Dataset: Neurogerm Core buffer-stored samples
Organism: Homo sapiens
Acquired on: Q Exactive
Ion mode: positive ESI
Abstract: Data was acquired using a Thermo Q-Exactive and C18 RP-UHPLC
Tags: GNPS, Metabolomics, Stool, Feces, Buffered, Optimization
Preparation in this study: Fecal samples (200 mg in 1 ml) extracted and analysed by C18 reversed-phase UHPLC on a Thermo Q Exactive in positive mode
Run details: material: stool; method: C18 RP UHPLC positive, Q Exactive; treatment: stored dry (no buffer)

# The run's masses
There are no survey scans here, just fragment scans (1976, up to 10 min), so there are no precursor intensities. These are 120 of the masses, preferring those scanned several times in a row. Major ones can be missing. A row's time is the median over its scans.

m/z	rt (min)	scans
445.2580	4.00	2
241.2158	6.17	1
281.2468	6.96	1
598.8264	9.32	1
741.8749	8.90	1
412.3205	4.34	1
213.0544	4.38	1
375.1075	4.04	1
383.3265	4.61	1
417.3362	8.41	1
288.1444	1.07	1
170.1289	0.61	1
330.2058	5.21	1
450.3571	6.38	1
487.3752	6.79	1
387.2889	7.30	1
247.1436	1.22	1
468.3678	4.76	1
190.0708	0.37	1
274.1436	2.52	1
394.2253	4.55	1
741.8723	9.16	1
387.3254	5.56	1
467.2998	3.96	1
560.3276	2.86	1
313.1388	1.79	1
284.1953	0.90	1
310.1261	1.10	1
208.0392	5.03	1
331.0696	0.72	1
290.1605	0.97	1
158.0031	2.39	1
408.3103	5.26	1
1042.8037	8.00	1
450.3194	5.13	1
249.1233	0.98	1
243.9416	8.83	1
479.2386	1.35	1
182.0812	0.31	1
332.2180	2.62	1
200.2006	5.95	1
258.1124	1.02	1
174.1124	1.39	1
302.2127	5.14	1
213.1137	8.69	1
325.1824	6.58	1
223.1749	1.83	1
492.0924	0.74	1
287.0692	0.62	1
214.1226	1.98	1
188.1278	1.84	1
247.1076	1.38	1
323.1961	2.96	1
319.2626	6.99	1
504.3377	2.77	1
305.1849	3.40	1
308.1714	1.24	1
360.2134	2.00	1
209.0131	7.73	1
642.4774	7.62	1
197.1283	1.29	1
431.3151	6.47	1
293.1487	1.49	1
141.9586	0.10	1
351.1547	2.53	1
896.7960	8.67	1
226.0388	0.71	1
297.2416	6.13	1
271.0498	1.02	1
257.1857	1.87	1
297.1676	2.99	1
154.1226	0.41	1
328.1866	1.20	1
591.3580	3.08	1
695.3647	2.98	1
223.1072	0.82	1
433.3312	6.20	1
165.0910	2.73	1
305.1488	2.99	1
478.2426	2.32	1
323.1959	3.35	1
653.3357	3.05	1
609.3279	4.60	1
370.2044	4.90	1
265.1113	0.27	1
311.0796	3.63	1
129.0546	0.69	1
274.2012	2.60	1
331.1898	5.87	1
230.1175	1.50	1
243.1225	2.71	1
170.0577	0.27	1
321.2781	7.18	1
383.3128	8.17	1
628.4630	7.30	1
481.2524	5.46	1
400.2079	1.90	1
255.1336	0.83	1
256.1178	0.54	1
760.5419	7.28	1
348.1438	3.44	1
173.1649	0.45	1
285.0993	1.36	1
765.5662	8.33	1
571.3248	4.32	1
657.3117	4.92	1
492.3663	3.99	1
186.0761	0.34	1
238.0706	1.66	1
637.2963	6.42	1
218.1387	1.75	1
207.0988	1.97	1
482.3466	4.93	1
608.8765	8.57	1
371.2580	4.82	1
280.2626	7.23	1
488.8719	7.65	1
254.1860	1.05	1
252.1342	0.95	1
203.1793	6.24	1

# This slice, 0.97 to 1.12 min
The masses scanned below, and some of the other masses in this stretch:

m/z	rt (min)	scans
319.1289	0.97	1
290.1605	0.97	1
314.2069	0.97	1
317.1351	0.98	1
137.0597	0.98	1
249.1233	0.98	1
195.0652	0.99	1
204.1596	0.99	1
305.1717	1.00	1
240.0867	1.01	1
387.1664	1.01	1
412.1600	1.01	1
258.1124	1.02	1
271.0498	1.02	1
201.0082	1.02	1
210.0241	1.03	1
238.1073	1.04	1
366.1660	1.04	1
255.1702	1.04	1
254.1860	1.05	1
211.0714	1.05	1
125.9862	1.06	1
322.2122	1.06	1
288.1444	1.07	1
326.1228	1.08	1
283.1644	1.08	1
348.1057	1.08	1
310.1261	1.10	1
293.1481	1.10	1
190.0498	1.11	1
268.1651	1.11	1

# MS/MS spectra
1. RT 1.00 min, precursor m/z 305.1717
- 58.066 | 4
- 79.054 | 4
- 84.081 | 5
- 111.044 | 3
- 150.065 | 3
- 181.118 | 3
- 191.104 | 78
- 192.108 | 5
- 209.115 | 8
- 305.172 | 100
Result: Fragments with one fitting formula: 84.081 C5H10N+, 58.066 C3H8N+.

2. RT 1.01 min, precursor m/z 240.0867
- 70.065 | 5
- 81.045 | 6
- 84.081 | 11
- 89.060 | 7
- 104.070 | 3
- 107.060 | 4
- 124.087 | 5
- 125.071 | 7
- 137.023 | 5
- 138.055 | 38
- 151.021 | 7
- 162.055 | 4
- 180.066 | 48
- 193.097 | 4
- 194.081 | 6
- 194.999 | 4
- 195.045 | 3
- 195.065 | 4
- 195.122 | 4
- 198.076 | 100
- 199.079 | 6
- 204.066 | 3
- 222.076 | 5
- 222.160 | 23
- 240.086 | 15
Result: The ion is C11H14NO5+.
Peaks:
m/z 240.086 precursor
m/z 222.076 C11H12NO4+
m/z 198.076 C9H12NO4+
m/z 195.065 C10H11O4+
m/z 194.081 C10H12NO3+
m/z 180.066 C9H10NO3+
m/z 162.055 C9H8NO2+
m/z 138.055 C7H8NO2+
m/z 137.023 C7H5O3+
m/z 89.060 C4H9O2+
m/z 84.081 C5H10N+
m/z 70.065 C4H8N+

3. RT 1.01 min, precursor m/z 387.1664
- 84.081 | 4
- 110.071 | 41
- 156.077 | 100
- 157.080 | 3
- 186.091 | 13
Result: Formula candidates: C19H23N4O5+, score 0.68. If right, neutral C19H22N4O5, [M+H]+. If C19H23N4O5+: assigned ions: 186.091 C12H12NO+, 156.077 C6H10N3O2+, 110.071 C5H8N3+, 84.081 C5H10N+.

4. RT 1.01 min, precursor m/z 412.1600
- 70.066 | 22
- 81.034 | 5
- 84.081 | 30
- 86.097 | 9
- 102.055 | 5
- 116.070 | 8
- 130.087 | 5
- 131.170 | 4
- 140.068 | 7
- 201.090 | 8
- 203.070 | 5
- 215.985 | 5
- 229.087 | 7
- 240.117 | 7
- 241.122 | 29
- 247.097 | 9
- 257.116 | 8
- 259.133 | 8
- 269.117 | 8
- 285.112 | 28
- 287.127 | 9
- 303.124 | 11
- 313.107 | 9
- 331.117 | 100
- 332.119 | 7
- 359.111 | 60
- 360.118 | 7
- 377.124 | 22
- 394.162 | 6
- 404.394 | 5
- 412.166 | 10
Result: The ion is C19H26NO9+.
Peaks:
m/z 377.124 C19H21O8+
m/z 359.111 C19H19O7+
m/z 331.117 C18H19O6+
m/z 313.107 C18H17O5+
m/z 303.124 C17H19O5+
m/z 287.127 C17H19O4+
m/z 285.112 C17H17O4+
m/z 269.117 C17H17O3+
m/z 259.133 C16H19O3+
m/z 257.116 C16H17O3+
m/z 247.097 C14H15O4+
m/z 241.122 C16H17O2+
m/z 229.087 C14H13O3+
m/z 203.070 C12H11O3+
m/z 201.090 C13H13O2+
m/z 81.034 C5H5O+

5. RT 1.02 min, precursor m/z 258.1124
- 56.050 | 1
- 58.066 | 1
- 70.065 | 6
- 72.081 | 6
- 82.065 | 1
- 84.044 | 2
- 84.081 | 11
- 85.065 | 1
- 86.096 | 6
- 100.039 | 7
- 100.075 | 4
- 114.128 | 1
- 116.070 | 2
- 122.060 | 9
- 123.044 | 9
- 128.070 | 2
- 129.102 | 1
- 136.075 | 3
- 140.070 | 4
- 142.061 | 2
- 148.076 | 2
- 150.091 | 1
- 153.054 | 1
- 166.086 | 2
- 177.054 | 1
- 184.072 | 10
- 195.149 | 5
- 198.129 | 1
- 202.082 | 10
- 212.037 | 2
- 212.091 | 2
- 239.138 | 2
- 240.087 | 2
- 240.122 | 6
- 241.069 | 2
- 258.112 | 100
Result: Fragments with one fitting formula: 129.102 C6H13N2O+, 100.039 C4H6NO2+, 86.096 C5H12N+, 85.065 C5H9O+, 84.081 C5H10N+, 84.044 C4H6NO+, 82.065 C5H8N+, 72.081 C4H10N+, 70.065 C4H8N+, 58.066 C3H8N+, 56.050 C3H6N+. Commonly read as 84.081 (lysine or pipecolate immonium), 84.044 (glutamate or glutamine fragment), 70.065 (proline immonium), though other structures fit.

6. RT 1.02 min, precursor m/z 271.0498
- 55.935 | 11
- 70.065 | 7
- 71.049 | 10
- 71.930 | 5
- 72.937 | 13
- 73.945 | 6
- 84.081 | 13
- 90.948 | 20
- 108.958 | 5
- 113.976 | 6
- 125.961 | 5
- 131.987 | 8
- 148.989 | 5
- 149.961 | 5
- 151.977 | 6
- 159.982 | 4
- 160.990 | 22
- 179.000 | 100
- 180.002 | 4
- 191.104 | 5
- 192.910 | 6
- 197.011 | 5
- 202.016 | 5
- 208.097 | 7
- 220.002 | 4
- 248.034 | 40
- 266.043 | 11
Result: Likely iron adduct ion: FeC10H17NO4+.

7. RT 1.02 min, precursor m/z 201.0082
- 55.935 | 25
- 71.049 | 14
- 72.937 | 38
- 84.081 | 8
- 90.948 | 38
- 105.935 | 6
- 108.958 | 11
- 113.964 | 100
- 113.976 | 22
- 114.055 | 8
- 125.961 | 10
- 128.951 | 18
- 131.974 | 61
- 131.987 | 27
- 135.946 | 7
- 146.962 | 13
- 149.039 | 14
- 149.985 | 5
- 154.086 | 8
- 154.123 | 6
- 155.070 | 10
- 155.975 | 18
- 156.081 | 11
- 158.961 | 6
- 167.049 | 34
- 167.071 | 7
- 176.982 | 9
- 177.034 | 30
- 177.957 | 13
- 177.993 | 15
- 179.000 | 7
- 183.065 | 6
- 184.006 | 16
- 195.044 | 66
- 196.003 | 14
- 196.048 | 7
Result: Reads as inorganic or metal-containing ion.

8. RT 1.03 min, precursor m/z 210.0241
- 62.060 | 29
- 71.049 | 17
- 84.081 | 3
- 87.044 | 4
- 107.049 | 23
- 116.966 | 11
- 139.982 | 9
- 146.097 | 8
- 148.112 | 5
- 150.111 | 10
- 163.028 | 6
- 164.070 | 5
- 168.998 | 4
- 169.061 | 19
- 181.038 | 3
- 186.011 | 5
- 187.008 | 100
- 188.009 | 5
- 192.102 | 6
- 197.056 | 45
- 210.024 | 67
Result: No annotation.

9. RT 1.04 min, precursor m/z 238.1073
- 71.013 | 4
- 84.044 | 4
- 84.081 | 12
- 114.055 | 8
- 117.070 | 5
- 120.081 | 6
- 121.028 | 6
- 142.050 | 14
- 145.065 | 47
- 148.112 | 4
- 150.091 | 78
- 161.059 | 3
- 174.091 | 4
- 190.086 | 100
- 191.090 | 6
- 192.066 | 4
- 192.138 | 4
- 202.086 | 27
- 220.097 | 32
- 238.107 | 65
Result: The ion is C12H16NO4+.
Peaks:
m/z 238.107 precursor
m/z 220.097 C12H14NO3+
m/z 202.086 C12H12NO2+
m/z 190.086 C11H12NO2+
m/z 150.091 C9H12NO+
m/z 148.112 C10H14N+
m/z 145.065 C10H9O+
m/z 142.050 C6H8NO3+
m/z 121.028 C7H5O2+
m/z 120.081 C8H10N+
m/z 117.070 C9H9+
m/z 114.055 C5H8NO2+
m/z 84.081 C5H10N+

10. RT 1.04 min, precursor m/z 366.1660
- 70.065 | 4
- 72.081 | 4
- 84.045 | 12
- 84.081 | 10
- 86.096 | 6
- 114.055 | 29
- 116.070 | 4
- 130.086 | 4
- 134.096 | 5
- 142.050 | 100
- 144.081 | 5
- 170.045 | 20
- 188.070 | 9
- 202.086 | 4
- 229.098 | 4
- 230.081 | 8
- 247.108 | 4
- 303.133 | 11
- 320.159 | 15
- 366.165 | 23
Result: C17H24N3O6+; most likely C17H23N3O6 as [M+H]+. No structure assigned. This scan alone may not settle the call.
Peaks:
m/z 366.165 precursor
m/z 320.159 C16H22N3O4+
m/z 303.133 C16H19N2O4+
m/z 247.108 C13H15N2O3+
m/z 230.081 C13H12NO3+
m/z 229.098 C13H13N2O2+
m/z 202.086 C12H12NO2+
m/z 188.070 C11H10NO2+
m/z 170.045 C7H8NO4+
m/z 144.081 C10H10N+
m/z 142.050 C6H8NO3+
m/z 134.096 C9H12N+
m/z 130.086 C6H12NO2+
m/z 114.055 C5H8NO2+
m/z 86.096 C5H12N+
m/z 84.081 C5H10N+
m/z 84.045 C4H6NO+

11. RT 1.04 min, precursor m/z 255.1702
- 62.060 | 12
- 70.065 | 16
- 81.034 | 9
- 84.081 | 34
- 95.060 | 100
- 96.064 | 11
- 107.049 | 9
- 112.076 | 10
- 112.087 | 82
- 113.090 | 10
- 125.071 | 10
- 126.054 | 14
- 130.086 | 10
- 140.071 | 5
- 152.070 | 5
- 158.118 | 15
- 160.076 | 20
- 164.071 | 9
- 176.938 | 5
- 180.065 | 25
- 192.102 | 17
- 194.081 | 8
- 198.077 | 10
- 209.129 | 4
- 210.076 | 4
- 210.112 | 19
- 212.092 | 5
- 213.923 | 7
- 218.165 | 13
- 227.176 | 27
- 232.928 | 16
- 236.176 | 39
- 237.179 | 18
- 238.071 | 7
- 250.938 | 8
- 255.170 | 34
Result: Tentative composition C13H23N2O3+. This ion alone may not settle the call.
Peaks:
m/z 255.170 precursor
m/z 227.176 C12H23N2O2+
m/z 210.112 C11H16NO3+
m/z 192.102 C11H14NO2+
m/z 160.076 C10H10NO+
m/z 158.118 C8H16NO2+
m/z 152.070 C8H10NO2+
m/z 140.071 C7H10NO2+
m/z 130.086 C6H12NO2+
m/z 126.054 C6H8NO2+
m/z 125.071 C6H9N2O+
m/z 112.076 C6H10NO+
m/z 107.049 C7H7O+
m/z 95.060 C5H7N2+
m/z 84.081 C5H10N+
m/z 81.034 C5H5O+
m/z 70.065 C4H8N+
m/z 62.060 C2H8NO+

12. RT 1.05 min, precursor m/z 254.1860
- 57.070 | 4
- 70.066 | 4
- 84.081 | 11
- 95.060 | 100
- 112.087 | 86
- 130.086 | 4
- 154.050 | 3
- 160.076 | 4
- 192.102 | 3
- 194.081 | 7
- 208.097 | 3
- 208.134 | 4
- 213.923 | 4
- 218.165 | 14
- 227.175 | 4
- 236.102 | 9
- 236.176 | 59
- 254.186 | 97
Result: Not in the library, but it fragments like 3-hydroxynonanoyl histamine (CCCCCCC(O)CC(=O)NCCc1c[nH]cn1) offset by -14.0157 = -CH2. That gives C13H23N3O2 ([M+H]+). The scaffold is a hypothesis.
Peaks:
m/z 254.186 precursor
m/z 236.176 C13H22N3O+
m/z 218.165 C13H20N3+
m/z 112.087 C5H10N3+
m/z 95.060 C5H7N2+

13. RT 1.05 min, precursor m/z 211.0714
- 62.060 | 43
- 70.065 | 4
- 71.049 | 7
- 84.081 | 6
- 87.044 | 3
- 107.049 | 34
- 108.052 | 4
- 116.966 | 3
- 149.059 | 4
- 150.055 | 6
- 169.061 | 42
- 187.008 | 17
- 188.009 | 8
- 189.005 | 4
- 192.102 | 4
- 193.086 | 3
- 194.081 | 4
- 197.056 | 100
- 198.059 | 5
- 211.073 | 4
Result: C9H11N2O4+; most likely C9H10N2O4 as [M+H]+. No structure assigned.
Peaks:
m/z 211.073 precursor
m/z 197.056 C8H9N2O4+
m/z 169.061 C7H9N2O3+
m/z 150.055 C8H8NO2+
m/z 107.049 C7H7O+
m/z 71.049 C4H7O+
m/z 70.065 C4H8N+

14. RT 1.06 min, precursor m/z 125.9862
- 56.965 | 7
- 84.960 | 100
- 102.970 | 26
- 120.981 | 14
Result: Likely calcium adduct ion: CaC3H4NO2+.

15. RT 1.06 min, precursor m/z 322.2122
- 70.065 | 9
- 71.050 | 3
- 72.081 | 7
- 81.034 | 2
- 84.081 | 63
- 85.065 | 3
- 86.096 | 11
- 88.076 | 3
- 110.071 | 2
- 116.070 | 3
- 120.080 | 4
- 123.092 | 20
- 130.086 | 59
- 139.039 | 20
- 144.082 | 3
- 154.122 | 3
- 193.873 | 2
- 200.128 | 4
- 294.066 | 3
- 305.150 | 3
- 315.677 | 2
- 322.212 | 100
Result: Tentative composition C17H28N3O3+.
Peaks:
m/z 322.212 precursor
m/z 200.128 C10H18NO3+
m/z 154.122 C9H16NO+
m/z 144.082 C10H10N+
m/z 139.039 C7H7O3+
m/z 130.086 C6H12NO2+
m/z 123.092 C7H11N2+
m/z 120.080 C8H10N+
m/z 116.070 C5H10NO2+
m/z 88.076 C4H10NO+
m/z 86.096 C5H12N+
m/z 85.065 C5H9O+
m/z 84.081 C5H10N+
m/z 72.081 C4H10N+
m/z 71.050 C4H7O+
m/z 70.065 C4H8N+

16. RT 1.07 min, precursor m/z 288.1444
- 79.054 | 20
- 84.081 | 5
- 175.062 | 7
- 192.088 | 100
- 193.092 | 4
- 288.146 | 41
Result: Tentative composition C14H18N5O2+.
Peaks:
m/z 288.146 precursor
m/z 192.088 C8H10N5O+
m/z 175.062 C8H7N4O+
m/z 84.081 C5H10N+
m/z 79.054 C6H7+

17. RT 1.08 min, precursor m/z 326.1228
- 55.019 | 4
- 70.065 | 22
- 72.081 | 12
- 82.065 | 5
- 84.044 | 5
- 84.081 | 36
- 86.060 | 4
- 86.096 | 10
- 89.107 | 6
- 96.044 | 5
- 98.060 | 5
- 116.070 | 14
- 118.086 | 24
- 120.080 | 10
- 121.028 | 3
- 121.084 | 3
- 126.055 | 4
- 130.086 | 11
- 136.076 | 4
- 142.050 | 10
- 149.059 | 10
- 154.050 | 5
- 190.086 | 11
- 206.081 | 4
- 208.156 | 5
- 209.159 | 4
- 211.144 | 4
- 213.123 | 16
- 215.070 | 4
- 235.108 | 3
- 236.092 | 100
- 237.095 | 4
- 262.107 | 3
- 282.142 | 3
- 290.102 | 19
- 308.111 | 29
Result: C15H20NO7+; most likely C15H19NO7 as [M+H]+. No structure assigned.
Peaks:
m/z 290.102 C15H16NO5+
m/z 236.092 C12H14NO4+
m/z 206.081 C11H12NO3+
m/z 190.086 C11H12NO2+
m/z 154.050 C7H8NO3+
m/z 149.059 C9H9O2+
m/z 142.050 C6H8NO3+
m/z 130.086 C6H12NO2+
m/z 120.080 C8H10N+
m/z 118.086 C5H12NO2+
m/z 116.070 C5H10NO2+
m/z 98.060 C5H8NO+
m/z 96.044 C5H6NO+
m/z 86.096 C5H12N+
m/z 84.081 C5H10N+
m/z 84.044 C4H6NO+
m/z 82.065 C5H8N+
m/z 72.081 C4H10N+
m/z 70.065 C4H8N+
Ranked candidates for C15H19NO7 [M+H]+:
0.21 O=C(O)C(Cc1ccccc1)N=CC1(O)OCC(O)C(O)C1O
0.04 O=C(O)CCCC(NC(Cc1ccc(O)cc1)C(=O)O)C(=O)O
0.75 other

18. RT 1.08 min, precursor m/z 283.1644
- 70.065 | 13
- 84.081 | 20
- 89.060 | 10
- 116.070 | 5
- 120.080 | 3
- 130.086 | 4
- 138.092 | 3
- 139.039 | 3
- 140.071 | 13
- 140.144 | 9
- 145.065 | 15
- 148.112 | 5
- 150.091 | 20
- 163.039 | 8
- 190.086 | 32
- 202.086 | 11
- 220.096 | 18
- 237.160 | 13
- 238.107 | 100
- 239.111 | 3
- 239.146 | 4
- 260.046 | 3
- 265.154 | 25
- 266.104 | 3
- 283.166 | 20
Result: The ion is C14H23N2O4+.
Peaks:
m/z 283.166 precursor
m/z 265.154 C14H21N2O3+
m/z 238.107 C12H16NO4+
m/z 237.160 C13H21N2O2+
m/z 220.096 C12H14NO3+
m/z 202.086 C12H12NO2+
m/z 190.086 C11H12NO2+
m/z 150.091 C9H12NO+
m/z 148.112 C10H14N+
m/z 145.065 C10H9O+
m/z 140.144 C9H18N+
m/z 140.071 C7H10NO2+
m/z 116.070 C5H10NO2+
m/z 84.081 C5H10N+
m/z 70.065 C4H8N+

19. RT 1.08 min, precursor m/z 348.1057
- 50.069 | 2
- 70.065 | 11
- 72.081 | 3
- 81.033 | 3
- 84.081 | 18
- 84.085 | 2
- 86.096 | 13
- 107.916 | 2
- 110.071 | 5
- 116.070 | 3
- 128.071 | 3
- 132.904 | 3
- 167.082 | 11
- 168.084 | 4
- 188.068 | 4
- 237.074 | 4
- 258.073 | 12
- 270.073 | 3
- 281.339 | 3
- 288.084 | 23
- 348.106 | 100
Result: Elutes with scan 17, and the two masses fit one molecule, C15H19NO7, as [M+H]+ there and [M+Na]+ here. That would make the ion C15H19NNaO7+.
Peaks:
m/z 348.106 precursor
m/z 288.084 C13H15NNaO5+
m/z 270.073 C13H13NNaO4+
m/z 258.073 C12H13NNaO4+
m/z 237.074 C10H14NaO5+
m/z 188.068 C9H11NNaO2+
m/z 128.071 C6H10NO2+
m/z 116.070 C5H10NO2+
m/z 86.096 C5H12N+
m/z 84.081 C5H10N+
m/z 81.033 C5H5O+
m/z 72.081 C4H10N+
m/z 70.065 C4H8N+

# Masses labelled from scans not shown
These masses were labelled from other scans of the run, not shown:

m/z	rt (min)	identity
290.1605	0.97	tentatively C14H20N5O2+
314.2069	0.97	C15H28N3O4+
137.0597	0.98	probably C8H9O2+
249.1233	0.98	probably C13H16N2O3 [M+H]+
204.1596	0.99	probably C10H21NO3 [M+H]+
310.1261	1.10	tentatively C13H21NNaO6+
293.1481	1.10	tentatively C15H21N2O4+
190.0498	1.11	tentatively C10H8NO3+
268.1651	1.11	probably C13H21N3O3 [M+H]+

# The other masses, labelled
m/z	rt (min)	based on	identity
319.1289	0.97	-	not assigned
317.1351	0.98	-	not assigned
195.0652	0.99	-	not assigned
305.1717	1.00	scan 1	not assigned
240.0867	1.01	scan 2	C11H14NO5+
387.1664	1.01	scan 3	not assigned
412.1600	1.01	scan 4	C19H26NO9+
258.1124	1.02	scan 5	not assigned
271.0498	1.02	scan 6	probably an iron adduct ion
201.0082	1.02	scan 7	probably an inorganic or metal-containing ion
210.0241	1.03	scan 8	not assigned
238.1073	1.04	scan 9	C12H16NO4+
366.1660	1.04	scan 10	probably C17H23N3O6 [M+H]+
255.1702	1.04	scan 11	tentatively C13H23N2O3+
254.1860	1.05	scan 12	probably C13H23N3O2 [M+H]+
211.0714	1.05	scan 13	probably C9H10N2O4 [M+H]+
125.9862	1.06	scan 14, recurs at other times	probably a calcium adduct ion (perhaps background, or a peak's tail)
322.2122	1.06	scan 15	tentatively C17H28N3O3+
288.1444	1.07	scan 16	tentatively C14H18N5O2+
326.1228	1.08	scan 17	probably C15H19NO7 [M+H]+
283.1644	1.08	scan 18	C14H23N2O4+
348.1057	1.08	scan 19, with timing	probably [M+Na]+ of the molecule that gives 326.1228 (C15H19NO7)

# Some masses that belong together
- At 1.08 min, 2 masses probably come from one molecule, C15H19NO7: 326.1228 [M+H]+ and 348.1057 [M+Na]+.